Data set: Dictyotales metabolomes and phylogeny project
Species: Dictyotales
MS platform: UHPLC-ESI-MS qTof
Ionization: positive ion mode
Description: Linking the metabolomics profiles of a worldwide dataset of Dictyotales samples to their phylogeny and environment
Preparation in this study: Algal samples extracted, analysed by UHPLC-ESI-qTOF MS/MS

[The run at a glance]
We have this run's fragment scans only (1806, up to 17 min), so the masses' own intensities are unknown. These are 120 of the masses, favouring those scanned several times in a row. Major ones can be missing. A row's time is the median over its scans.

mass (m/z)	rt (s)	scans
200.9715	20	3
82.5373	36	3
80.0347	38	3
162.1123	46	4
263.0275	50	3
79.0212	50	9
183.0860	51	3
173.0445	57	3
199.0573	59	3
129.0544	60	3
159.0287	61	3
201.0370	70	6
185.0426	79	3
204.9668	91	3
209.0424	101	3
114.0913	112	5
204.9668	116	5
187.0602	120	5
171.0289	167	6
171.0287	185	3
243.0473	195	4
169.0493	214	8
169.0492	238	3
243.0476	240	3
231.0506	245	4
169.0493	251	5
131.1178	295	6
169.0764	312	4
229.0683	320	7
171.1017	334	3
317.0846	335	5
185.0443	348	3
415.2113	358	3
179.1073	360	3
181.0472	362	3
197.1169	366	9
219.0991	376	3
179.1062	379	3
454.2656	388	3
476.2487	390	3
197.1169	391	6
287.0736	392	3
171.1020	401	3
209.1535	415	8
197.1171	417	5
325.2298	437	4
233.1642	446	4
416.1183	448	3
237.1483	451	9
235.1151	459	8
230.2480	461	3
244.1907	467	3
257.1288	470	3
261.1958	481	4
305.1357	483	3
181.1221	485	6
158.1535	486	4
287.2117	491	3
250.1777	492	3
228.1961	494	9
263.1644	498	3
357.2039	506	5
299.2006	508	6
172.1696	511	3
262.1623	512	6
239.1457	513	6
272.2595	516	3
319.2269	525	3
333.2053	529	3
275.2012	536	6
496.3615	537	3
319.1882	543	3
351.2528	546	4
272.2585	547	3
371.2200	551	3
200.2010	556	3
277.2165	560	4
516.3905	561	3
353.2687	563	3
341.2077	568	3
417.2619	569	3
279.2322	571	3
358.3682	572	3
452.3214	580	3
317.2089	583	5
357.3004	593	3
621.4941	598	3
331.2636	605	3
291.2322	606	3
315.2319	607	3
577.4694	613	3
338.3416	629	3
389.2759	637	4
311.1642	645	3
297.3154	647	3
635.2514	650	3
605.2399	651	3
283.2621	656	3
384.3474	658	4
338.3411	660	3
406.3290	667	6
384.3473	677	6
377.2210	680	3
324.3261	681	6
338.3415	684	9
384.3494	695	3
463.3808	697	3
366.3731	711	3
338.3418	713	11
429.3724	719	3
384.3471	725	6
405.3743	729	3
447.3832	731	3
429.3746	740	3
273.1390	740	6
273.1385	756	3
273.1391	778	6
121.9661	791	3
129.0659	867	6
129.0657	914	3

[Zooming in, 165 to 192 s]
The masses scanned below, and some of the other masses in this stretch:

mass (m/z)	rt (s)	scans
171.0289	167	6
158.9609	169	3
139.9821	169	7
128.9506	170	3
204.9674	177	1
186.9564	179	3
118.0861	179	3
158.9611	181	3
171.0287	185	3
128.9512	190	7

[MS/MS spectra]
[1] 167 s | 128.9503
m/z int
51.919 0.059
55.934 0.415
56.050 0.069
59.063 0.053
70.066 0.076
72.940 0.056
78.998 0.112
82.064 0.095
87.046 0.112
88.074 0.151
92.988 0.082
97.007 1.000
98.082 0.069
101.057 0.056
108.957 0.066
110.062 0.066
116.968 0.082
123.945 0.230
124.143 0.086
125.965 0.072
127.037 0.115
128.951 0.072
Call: Ion formula probably C2H3Cl2O2+. Some main peaks are unassigned, so the spectrum may be mixed.

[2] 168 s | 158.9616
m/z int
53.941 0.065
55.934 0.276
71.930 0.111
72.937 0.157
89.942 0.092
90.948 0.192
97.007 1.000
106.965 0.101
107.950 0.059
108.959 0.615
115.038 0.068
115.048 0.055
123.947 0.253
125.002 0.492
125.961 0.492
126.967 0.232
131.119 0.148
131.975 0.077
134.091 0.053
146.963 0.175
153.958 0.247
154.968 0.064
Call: Likely salt cluster ion.

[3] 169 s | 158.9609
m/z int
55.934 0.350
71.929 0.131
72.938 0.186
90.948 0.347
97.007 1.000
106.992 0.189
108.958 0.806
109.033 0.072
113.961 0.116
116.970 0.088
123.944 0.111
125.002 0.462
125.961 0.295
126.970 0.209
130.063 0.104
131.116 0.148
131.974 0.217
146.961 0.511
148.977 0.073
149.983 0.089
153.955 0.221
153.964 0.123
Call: Likely inorganic or metal-containing ion.

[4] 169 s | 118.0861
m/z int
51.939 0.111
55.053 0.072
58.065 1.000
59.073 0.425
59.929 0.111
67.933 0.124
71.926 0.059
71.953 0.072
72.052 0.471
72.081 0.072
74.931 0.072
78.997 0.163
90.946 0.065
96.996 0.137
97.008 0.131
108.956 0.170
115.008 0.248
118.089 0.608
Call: The ion is C5H12NO2+.

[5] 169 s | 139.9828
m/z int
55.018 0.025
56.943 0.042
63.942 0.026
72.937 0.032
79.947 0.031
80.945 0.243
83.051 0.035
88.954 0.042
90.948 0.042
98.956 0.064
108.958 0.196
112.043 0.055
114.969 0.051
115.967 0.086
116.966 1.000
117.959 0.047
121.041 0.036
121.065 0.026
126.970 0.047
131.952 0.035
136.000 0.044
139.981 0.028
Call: Likely inorganic or metal-containing ion. This scan alone may not settle the call.

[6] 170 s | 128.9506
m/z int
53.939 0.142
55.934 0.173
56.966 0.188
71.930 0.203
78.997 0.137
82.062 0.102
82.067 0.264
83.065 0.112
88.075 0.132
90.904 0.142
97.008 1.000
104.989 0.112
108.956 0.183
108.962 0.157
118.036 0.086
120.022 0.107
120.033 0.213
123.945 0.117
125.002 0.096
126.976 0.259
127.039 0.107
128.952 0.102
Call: Ion formula probably C2H3Cl2O2+. This scan alone may not settle the call. Some main peaks are unassigned, so the spectrum may be mixed.

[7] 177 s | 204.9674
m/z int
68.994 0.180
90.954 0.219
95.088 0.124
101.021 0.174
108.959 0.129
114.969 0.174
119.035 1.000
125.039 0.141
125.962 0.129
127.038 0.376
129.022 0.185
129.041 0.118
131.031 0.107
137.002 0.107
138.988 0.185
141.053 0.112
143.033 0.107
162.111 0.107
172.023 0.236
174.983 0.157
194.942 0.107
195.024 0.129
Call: Ion formula probably C5H3Cl2N4O+. Some main peaks are unassigned, so the spectrum may be mixed.

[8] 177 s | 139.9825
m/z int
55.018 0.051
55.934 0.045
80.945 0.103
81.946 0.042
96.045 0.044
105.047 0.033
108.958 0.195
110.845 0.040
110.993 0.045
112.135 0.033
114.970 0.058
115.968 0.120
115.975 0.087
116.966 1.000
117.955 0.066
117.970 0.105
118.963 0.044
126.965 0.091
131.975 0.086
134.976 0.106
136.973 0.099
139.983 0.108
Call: Likely inorganic or metal-containing ion. This scan alone may not settle the call.

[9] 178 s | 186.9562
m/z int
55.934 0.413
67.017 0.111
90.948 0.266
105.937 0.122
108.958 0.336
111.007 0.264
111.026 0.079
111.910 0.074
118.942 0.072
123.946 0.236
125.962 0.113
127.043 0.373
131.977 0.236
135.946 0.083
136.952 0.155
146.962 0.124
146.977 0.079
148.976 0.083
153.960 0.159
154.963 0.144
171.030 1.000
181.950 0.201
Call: Likely inorganic or metal-containing ion.

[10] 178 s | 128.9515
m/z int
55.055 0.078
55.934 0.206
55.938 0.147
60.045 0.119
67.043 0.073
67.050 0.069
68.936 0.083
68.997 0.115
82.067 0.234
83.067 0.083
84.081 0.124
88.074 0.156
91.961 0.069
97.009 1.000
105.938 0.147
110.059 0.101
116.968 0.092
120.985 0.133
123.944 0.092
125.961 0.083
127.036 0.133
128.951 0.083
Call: No confident match or formula.

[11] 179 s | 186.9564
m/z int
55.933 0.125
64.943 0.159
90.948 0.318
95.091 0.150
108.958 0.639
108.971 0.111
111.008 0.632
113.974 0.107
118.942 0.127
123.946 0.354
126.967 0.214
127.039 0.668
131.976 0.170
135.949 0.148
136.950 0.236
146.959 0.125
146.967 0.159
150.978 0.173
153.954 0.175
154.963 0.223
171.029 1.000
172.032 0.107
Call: Likely inorganic or metal-containing ion. This scan alone may not settle the call.

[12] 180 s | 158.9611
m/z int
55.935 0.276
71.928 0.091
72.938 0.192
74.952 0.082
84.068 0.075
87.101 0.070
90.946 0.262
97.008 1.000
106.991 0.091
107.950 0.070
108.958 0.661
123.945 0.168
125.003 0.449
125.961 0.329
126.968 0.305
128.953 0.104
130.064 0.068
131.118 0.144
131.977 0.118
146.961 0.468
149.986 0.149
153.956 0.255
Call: Likely inorganic or metal-containing ion.

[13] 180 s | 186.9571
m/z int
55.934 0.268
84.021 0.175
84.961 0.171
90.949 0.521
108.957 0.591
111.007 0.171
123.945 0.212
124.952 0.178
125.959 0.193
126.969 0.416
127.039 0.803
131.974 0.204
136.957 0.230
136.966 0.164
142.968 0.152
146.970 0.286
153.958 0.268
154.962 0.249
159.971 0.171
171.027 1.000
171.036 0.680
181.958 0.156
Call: Likely inorganic or metal-containing ion. This scan alone may not settle the call.

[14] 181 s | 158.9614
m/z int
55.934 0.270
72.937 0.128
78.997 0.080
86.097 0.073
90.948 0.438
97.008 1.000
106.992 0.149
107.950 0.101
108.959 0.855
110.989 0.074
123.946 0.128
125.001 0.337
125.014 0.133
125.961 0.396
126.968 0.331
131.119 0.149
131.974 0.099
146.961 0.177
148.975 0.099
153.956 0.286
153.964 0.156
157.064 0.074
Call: Likely salt cluster ion.

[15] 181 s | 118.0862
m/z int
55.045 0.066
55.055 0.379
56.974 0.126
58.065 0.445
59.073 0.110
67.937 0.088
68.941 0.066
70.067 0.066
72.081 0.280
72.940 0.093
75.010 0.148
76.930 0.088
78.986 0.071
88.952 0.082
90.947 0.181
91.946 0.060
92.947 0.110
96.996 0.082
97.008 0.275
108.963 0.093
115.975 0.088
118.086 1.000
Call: The ion is C5H12NO2+.

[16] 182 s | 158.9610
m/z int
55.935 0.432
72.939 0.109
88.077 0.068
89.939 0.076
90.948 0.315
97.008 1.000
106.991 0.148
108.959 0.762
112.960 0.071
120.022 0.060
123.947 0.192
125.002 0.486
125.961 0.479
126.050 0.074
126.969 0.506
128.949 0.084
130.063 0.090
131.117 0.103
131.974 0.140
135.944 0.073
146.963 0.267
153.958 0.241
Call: Likely inorganic or metal-containing ion.

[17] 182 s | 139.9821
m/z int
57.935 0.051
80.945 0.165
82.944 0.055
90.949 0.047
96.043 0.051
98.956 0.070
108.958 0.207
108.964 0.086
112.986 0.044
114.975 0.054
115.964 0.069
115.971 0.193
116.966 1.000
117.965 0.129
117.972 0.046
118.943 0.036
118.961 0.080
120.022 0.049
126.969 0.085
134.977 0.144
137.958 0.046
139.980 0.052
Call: Likely inorganic or metal-containing ion. This scan alone may not settle the call.

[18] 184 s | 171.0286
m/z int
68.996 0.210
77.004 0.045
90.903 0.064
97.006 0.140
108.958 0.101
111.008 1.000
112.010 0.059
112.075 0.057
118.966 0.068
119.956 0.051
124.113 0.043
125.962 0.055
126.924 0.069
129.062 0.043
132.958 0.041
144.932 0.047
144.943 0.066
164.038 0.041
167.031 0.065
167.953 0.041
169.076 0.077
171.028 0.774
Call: Ion C7H7O5+, likely [M+H]+ of C7H6O5; structure open.
Peak formulas, by exact mass:
- 68.996 C3HO2+ (loss of C4H6O3)
- 111.008 C5H3O3+ (loss of C2H4O2)
- 171.028 C7H7O5+ precursor

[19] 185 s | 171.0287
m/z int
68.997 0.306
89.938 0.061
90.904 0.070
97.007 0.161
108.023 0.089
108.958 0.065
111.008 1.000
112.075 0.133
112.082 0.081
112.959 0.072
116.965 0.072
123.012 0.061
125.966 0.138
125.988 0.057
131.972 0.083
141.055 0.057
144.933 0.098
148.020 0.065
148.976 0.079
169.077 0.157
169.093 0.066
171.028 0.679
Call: The ion is C7H7O5+.
Peak formulas, by exact mass:
- 68.997 C3HO2+ (loss of C4H6O3)
- 111.008 C5H3O3+ (loss of C2H4O2)
- 171.028 C7H7O5+ precursor

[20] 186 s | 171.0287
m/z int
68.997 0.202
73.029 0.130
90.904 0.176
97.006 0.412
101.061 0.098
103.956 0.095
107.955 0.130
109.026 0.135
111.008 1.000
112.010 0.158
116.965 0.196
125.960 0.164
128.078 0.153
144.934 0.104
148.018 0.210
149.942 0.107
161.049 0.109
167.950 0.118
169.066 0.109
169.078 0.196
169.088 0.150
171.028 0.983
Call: Ion formula probably C7H7O5+. Some main peaks are unassigned, so the spectrum may be mixed.

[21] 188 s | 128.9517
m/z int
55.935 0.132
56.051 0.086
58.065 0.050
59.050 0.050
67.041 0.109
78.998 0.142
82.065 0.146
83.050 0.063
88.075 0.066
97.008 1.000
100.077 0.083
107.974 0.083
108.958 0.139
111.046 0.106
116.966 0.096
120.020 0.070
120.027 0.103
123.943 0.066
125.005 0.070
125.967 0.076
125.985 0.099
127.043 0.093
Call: Unknown.

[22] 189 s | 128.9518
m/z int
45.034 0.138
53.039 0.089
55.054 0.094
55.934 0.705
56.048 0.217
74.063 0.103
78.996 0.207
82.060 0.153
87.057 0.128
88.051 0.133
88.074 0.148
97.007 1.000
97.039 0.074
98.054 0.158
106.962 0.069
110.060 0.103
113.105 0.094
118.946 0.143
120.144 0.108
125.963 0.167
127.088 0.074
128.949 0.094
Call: No confident match or formula.

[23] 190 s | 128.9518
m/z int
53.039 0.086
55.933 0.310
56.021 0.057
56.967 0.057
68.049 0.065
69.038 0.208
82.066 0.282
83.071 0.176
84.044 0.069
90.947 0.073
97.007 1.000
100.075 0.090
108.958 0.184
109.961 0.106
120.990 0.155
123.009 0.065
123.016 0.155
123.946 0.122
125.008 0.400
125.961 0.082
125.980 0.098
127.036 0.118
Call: No confident match or formula.

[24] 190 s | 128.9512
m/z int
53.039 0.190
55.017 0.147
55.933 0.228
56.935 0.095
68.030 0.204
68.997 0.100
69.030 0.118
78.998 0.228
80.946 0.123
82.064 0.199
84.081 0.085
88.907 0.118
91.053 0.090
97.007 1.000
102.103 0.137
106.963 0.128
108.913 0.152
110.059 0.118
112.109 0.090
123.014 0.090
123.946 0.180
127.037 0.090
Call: Ion formula probably C2H3Cl2O2+. This scan alone may not settle the call. Some main peaks are unassigned, so the spectrum may be mixed.

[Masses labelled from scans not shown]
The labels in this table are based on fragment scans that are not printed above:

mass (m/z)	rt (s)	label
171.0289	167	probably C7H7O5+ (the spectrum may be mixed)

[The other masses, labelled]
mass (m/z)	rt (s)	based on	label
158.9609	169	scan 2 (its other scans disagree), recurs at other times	probably a salt cluster ion (perhaps background, or a peak's tail)
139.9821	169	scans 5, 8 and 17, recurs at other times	probably an inorganic or metal-containing ion (perhaps background, or a peak's tail)
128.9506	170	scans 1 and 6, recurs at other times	tentatively C2H3Cl2O2+ (the spectrum may be mixed) (perhaps background, or a peak's tail)
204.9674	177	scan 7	tentatively C5H3Cl2N4O+ (the spectrum may be mixed)
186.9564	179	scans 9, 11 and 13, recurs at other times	probably an inorganic or metal-containing ion (perhaps background, or a peak's tail)
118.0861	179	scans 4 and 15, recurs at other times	probably C5H12NO2+ (perhaps background, or a peak's tail)
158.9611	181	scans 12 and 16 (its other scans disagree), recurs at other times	probably an inorganic or metal-containing ion (perhaps background, or a peak's tail)
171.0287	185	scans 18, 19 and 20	probably C7H6O5 [M+H]+
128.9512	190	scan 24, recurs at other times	tentatively C2H3Cl2O2+ (the spectrum may be mixed) (perhaps background, or a peak's tail)